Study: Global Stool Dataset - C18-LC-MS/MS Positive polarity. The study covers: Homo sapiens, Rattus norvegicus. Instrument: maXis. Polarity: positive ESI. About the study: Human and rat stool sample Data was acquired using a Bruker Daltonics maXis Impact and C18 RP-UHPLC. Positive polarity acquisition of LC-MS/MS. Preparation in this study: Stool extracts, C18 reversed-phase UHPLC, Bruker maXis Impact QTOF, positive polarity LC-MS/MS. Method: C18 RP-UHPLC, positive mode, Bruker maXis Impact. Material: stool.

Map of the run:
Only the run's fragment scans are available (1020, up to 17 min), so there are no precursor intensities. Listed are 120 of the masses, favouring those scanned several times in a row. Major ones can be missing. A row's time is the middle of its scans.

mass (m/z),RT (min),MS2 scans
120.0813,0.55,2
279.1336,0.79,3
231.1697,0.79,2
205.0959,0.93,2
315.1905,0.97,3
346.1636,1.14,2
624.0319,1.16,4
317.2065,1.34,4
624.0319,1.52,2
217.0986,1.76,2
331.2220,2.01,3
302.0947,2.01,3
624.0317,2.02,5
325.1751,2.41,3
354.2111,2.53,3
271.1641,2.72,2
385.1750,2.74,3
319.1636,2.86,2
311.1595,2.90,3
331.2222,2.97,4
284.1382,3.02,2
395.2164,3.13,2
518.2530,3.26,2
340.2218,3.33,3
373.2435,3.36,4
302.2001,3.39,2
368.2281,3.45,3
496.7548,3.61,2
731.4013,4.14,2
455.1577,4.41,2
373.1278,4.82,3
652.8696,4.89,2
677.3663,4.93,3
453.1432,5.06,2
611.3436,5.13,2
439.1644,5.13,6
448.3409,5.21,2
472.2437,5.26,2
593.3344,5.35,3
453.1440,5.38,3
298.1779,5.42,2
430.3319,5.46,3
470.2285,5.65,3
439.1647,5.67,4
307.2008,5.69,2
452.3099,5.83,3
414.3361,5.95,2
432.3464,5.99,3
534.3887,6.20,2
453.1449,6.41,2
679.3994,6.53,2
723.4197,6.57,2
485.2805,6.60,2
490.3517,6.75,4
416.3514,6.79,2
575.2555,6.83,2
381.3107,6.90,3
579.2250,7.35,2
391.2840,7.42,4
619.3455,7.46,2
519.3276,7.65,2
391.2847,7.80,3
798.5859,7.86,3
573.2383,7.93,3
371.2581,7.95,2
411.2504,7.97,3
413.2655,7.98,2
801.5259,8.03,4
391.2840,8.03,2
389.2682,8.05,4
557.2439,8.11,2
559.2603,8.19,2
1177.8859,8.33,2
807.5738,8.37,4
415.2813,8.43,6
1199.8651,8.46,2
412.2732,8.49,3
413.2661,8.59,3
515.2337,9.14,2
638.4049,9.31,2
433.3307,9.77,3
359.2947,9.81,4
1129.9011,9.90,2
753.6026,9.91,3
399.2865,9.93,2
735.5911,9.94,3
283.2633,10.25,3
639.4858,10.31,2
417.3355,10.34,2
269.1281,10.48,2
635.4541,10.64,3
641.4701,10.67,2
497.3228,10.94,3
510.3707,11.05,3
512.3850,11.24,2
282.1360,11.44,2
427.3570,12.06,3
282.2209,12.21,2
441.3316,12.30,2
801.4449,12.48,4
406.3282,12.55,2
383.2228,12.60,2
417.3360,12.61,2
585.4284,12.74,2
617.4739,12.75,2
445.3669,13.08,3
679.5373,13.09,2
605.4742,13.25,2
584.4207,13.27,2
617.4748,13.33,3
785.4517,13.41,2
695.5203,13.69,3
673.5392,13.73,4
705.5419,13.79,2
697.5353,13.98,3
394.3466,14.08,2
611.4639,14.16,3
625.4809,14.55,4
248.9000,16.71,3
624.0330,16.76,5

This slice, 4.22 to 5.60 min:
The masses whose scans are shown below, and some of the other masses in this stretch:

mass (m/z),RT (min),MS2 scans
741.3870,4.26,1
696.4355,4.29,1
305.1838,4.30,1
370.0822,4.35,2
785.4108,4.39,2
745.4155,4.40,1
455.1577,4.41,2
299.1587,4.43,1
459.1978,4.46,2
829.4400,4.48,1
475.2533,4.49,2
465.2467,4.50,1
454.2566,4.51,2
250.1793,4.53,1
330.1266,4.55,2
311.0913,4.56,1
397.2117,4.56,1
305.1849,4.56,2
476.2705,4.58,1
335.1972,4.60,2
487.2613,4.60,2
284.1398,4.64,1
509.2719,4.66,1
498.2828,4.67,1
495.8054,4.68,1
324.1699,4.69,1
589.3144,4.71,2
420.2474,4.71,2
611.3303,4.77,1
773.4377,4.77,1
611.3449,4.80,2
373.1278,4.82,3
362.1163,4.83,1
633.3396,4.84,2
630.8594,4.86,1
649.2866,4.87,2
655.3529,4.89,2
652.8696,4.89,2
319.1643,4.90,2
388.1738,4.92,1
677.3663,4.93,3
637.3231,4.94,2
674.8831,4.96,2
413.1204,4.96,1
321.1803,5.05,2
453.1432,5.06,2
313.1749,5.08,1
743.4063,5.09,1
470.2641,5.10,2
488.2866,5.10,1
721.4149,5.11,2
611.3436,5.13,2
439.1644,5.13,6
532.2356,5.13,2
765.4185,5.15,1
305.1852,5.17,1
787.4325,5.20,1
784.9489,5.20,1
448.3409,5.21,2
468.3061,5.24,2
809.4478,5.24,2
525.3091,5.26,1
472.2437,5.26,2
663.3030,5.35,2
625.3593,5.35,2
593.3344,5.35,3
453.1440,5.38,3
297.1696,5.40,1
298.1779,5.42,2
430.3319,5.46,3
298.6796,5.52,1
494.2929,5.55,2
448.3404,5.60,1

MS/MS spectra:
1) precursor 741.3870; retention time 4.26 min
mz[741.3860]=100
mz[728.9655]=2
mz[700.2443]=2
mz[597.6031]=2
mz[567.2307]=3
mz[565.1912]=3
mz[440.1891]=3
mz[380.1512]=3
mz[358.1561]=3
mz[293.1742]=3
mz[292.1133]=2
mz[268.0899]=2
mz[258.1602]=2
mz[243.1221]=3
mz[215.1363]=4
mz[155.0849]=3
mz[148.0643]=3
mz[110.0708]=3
Ion formula probably C32H62NaO17+. This ion alone may not settle the call.

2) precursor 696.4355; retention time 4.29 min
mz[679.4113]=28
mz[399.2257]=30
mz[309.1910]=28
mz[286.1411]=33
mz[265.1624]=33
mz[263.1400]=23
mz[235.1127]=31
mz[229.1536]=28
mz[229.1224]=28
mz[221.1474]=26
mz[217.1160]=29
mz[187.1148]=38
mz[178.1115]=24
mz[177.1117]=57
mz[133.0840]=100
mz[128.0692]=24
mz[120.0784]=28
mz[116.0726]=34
Ion formula probably C30H66NO16+. A better scan would help confirm this.

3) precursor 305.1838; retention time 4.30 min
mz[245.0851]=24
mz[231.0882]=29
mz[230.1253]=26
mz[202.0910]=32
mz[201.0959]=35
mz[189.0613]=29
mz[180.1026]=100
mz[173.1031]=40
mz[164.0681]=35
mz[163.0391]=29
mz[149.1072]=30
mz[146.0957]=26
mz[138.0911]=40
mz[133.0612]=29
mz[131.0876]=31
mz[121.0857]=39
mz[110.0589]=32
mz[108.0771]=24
By mass alone: 149.1072 C9H13N2+, 146.0957 C10H12N+, 138.0911 C8H12NO+, 121.0857 C5H13O3+.

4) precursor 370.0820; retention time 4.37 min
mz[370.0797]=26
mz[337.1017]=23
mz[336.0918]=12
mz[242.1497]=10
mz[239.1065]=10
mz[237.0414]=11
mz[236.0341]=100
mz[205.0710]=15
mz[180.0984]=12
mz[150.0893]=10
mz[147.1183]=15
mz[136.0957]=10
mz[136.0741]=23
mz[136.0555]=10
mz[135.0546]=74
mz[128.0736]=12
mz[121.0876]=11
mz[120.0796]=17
Assigned product ions: 135.0546 C7H7N2O+, 120.0796 C8H10N+. Ion formula probably C16H15F3N3O2S+.

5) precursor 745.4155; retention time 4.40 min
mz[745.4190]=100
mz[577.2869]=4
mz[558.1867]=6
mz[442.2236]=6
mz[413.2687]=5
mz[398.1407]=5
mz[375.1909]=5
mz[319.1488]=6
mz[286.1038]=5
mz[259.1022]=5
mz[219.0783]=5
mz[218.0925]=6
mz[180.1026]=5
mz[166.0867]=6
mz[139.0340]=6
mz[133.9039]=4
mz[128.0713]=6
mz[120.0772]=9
Ion formula probably C32H66NaO17+. This ion alone may not settle the call.

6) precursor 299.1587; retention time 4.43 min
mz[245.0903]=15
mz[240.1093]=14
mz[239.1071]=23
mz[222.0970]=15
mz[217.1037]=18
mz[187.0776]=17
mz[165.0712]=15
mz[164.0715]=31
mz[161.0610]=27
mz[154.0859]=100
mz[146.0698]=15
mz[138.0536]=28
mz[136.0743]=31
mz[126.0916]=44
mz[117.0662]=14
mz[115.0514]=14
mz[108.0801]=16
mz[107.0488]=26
By mass alone: 154.0859 C8H12NO2+, 126.0916 C7H12NO+, 108.0801 C7H10N+, 107.0488 C7H7O+.

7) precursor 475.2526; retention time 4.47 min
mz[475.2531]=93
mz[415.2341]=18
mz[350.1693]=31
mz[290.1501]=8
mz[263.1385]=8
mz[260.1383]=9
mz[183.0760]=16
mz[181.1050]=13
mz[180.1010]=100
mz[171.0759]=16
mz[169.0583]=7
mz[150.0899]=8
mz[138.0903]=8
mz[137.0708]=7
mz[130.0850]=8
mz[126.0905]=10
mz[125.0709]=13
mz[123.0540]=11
By mass alone: 171.0759 C7H11N2O3+, 137.0708 C7H9N2O+, 125.0709 C6H9N2O+.

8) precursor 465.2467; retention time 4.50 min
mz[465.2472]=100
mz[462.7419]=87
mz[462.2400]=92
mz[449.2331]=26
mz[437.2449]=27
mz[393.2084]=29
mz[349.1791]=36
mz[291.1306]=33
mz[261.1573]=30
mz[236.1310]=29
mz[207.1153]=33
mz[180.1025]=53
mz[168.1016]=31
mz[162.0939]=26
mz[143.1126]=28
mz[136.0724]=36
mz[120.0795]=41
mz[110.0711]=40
By mass alone: 110.0711 C5H8N3+. Often a marker: 110.0711 (histidine immonium); isomers are possible.

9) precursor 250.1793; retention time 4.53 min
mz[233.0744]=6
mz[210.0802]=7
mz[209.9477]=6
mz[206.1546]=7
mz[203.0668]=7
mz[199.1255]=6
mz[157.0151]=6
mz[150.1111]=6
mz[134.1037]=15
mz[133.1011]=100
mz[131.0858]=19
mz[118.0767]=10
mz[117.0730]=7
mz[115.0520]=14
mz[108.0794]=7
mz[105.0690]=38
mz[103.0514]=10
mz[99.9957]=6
Fragment formulas: 133.1011 C10H13+, 105.0690 C8H9+. Composition C15H24NO2+; not identified further.

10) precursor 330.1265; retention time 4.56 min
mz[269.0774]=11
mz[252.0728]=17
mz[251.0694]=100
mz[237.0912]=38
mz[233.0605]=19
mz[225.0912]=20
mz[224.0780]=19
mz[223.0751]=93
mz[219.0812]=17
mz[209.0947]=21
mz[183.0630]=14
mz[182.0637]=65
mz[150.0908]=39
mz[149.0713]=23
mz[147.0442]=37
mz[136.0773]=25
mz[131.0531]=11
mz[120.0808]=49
Peaks explained: 223.0751 C15H11O2+, 182.0637 C9H12NOS+. Composition C17H20N3O2S+; not identified further. Class: Benzimidazoles.

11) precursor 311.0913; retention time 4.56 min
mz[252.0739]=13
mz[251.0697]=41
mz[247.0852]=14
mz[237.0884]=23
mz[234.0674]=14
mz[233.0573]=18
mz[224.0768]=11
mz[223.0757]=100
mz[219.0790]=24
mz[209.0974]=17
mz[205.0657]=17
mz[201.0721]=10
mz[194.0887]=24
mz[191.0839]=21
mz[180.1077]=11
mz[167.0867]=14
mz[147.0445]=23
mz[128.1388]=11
Mass differences fit C2H4O2 to 251.0697. Peaks explained: 251.0697 C16H11O3+, 223.0757 C15H11O2+. Composition C18H15O5+; not identified further.

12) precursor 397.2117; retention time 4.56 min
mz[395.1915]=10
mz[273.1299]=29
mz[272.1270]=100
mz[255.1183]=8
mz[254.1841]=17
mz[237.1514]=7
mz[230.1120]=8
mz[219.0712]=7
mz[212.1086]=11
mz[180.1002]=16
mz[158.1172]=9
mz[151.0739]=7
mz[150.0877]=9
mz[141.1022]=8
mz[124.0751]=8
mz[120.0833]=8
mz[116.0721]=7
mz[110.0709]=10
Likely formula C23H28N2O4 ([M+H]+, ion C23H29N2O4+).

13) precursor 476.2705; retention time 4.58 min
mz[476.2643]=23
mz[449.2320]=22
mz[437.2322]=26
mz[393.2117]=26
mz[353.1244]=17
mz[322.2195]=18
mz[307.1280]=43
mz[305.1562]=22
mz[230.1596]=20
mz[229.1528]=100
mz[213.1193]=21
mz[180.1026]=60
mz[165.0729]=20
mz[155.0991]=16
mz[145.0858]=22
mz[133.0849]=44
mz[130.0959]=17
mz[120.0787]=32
By mass alone: 145.0858 C7H13O3+.

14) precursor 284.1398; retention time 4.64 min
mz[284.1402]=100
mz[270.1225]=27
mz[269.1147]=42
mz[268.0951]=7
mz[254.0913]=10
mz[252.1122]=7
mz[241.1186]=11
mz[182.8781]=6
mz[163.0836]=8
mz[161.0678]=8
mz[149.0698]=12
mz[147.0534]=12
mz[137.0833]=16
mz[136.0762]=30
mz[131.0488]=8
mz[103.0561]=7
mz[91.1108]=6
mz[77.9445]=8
Mass differences fit CH4O to 252.1122. Ion formula probably C16H18N3O2+. A better scan would help confirm this.

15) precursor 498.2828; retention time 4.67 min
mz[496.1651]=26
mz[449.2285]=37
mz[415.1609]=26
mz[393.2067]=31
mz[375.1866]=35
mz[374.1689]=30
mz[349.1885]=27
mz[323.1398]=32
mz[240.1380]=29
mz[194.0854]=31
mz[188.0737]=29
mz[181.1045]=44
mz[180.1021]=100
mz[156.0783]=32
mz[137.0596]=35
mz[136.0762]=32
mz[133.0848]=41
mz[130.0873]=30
By mass alone: 137.0596 C8H9O2+.

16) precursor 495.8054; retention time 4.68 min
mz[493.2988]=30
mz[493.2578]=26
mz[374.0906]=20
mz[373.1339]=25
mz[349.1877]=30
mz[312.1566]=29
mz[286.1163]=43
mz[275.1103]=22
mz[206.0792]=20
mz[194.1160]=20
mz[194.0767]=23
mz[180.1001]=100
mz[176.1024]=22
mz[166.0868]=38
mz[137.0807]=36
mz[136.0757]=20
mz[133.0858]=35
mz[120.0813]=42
By mass alone: 137.0807 C5H13O4+, 136.0757 C8H10NO+, 133.0858 C6H13O3+. Often a marker: 136.0757 (tyrosine immonium), 133.0858 (polyethylene glycol unit); isomers are possible.

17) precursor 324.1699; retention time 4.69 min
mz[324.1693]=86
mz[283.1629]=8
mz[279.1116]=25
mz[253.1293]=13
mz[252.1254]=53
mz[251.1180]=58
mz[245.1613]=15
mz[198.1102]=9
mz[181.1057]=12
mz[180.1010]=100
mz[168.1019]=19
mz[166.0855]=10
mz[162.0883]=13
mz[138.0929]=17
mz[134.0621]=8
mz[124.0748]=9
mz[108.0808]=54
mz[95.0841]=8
Mass differences fit C2H7N to 279.1116. Assigned ions: 251.1180 C16H15N2O+, 180.1010 C10H14NO2+. Likely formula C19H21N3O2 ([M+H]+, ion C19H22N3O2+).

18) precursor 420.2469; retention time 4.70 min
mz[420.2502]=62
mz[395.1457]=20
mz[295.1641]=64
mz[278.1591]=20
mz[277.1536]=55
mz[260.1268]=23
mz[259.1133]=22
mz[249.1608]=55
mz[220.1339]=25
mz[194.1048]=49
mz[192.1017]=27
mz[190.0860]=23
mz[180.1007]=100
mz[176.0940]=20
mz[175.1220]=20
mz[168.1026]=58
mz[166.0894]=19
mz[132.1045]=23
Ion formula probably C22H34N3O5+. A better scan would help confirm this.

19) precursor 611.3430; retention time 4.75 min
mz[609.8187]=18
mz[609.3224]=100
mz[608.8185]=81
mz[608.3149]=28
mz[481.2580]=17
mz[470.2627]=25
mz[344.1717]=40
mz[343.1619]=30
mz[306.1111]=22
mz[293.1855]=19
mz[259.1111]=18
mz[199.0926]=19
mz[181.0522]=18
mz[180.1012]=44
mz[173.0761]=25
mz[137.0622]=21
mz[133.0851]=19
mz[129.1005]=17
Ion formula probably C33H47N4O7+. The call may need more than this one scan.

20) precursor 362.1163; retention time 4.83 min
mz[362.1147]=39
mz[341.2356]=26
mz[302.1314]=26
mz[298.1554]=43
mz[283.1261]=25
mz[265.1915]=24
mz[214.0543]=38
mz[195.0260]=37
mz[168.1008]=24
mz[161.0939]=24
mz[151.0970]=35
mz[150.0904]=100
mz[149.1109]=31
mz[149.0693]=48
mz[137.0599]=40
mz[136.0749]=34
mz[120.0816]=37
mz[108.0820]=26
[M+H]+ of C17H19N3O4S; best candidate, uncertain: Omeprazole sulfone, COc1ccc2nc(S(=O)(=O)Cc3ncc(C)c(OC)c3C)[nH]c2c1.

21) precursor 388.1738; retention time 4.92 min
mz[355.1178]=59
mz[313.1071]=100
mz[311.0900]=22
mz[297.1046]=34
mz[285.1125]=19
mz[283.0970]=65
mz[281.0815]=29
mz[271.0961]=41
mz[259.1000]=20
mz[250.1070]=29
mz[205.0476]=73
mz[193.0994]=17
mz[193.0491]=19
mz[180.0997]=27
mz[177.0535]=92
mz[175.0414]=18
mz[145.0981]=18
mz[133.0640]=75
Ion formula probably C21H26NO6+. A better scan would help confirm this.

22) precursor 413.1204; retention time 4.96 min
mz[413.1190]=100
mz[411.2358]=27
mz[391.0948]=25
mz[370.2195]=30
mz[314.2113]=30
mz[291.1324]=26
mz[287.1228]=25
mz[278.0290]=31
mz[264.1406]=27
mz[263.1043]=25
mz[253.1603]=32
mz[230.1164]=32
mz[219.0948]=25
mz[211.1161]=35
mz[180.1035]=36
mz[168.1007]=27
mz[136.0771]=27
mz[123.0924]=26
Composition C20H22NaO8+; not identified further. This ion alone may not settle the call. Some main peaks are unassigned, so the spectrum may be mixed.

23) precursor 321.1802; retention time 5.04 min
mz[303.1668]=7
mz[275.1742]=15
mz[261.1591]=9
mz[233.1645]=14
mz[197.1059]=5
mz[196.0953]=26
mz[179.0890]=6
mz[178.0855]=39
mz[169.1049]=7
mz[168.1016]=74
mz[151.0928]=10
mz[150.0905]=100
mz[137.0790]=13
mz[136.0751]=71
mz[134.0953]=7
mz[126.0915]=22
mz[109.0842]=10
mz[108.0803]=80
Assigned product ions: 196.0953 C10H14NO3+, 178.0855 C10H12NO2+, 168.1016 C9H14NO2+, 150.0905 C9H12NO+, 136.0751 C8H10NO+, 108.0803 C7H10N+. Composition C17H25N2O4+; not identified further.

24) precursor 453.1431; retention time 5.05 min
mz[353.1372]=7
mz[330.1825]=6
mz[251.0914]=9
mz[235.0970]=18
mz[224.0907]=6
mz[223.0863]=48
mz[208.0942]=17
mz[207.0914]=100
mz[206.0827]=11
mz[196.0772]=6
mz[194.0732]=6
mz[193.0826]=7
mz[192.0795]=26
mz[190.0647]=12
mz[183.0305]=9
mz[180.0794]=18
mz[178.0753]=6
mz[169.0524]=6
Likely formula C22H21ClN6O3 ([M+H]+, ion C22H22ClN6O3+).

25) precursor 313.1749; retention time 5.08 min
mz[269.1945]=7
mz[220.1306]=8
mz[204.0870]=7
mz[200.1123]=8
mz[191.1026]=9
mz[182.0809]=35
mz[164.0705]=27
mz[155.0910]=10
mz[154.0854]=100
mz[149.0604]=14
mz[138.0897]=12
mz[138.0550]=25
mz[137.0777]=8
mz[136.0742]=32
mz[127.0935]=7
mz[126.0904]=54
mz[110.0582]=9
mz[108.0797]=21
By mass alone: 138.0550 C7H8NO2+. Candidate ion formulas, none certain: C15H25N2O5+ 0.34.

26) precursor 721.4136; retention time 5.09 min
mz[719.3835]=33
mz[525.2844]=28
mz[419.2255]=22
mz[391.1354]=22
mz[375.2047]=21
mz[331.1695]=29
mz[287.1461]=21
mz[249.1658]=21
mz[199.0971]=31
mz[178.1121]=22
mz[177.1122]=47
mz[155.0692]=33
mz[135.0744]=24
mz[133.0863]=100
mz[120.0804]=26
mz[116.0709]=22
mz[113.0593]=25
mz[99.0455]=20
By mass alone: 120.0804 C8H10N+, 116.0709 C5H10NO2+, 113.0593 C6H9O2+. Often a marker: 120.0804 (phenylalanine immonium); isomers are possible.

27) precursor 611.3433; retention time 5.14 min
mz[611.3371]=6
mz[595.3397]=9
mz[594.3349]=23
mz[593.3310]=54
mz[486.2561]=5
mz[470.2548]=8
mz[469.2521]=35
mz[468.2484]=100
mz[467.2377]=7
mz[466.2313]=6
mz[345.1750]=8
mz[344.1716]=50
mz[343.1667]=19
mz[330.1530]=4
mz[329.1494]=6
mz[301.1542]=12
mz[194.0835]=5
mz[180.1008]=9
Fragments: 593.3310 C33H45N4O6+, 468.2484 C26H34N3O5+, 301.1542 C17H21N2O3+, 180.1008 C10H14NO2+. Likely formula C33H46N4O7 ([M+H]+, ion C33H47N4O7+). Class: Tetrapyrroles and derivatives.
Chance of each structure for C33H46N4O7 [M+H]+: CCC1C(C=C2NC(Cc3[nH]c(CC4NC(=O)C(C(C)O)=C4C)c(C)c3CCC(=O)O)=C(CCC(=O)O)C2C)NC(=O)C1C 0.06 | CC=C1C(O)NC(Cc2[nH]c(C=c3[nH]c(=C(O)C4NC(=O)C(C)C4CC)c(C)c3CCC(=O)O)c(CCC(=O)O)c2C)C1C 0.06 | none of these 0.88

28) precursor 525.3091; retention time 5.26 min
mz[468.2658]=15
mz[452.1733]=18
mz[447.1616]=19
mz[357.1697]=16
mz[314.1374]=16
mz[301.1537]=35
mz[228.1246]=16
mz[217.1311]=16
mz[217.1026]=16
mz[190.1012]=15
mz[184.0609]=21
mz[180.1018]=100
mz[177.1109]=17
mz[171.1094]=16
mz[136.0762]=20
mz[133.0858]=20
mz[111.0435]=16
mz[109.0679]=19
By mass alone: 133.0858 C6H13O3+, 111.0435 C6H7O2+. Often a marker: 133.0858 (polyethylene glycol unit); isomers are possible.

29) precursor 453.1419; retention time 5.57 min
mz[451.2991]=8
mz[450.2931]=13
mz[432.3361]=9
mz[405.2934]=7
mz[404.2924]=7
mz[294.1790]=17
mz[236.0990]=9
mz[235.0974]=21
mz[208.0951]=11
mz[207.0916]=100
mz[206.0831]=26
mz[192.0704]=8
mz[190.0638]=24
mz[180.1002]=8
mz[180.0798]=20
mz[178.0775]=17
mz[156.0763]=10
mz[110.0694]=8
Likely formula C22H21ClN6O3 ([M+H]+, ion C22H22ClN6O3+). A better scan would help confirm this.

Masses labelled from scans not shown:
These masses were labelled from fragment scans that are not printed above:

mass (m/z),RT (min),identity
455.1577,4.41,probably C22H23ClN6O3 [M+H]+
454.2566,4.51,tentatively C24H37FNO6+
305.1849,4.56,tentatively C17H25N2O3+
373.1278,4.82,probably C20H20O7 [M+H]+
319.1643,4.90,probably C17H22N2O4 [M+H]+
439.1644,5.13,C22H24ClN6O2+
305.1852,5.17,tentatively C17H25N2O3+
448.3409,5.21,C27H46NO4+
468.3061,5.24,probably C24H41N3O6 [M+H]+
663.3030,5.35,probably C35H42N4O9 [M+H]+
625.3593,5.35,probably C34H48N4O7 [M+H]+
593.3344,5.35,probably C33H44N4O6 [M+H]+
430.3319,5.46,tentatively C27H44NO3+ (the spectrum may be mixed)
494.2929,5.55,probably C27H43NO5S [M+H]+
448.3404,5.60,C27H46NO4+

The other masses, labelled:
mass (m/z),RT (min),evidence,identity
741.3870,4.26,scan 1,"tentatively C32H62NaO17+, in a PEG-type series, so probably a contaminant"
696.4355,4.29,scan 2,tentatively C30H66NO16+
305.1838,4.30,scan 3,unknown
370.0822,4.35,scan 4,tentatively C16H15F3N3O2S+
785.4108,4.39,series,"probably an ethoxylated polymer, one of a series with steps of C2H4O"
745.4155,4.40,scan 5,tentatively C32H66NaO17+
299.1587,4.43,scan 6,unknown
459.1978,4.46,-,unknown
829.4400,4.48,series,"probably an ethoxylated polymer, one of a series with steps of C2H4O"
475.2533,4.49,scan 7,unknown
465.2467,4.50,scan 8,unknown
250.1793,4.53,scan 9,C15H24NO2+
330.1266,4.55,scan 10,C17H20N3O2S+
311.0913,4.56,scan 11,probably C18H15O5+
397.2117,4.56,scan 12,probably C23H28N2O4 [M+H]+
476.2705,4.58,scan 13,unknown
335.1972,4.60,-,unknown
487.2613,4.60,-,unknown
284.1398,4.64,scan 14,tentatively C16H18N3O2+
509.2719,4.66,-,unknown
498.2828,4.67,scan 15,unknown
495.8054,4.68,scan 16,unknown
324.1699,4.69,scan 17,probably C19H21N3O2 [M+H]+
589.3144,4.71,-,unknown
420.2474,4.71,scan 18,tentatively C22H34N3O5+
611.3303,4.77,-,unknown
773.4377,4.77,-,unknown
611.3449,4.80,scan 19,tentatively C33H47N4O7+
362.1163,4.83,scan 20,"tentatively Omeprazole sulfone, C17H19N3O4S [M+H]+"
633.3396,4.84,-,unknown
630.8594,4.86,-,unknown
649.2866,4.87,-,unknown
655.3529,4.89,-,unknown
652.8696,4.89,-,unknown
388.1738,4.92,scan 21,tentatively C21H26NO6+
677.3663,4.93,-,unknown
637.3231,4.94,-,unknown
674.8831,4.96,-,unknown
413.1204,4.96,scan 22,probably C20H22NaO8+ (the spectrum may be mixed)
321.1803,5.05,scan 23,C17H25N2O4+
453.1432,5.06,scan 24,probably C22H21ClN6O3 [M+H]+
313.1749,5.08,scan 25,unknown
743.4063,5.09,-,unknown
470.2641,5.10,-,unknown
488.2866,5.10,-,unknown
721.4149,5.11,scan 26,unknown
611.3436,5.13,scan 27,probably C33H46N4O7 [M+H]+
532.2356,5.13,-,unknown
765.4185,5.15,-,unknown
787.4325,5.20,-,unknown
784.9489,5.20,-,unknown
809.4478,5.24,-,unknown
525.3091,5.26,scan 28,unknown
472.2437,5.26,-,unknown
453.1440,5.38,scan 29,probably C22H21ClN6O3 [M+H]+
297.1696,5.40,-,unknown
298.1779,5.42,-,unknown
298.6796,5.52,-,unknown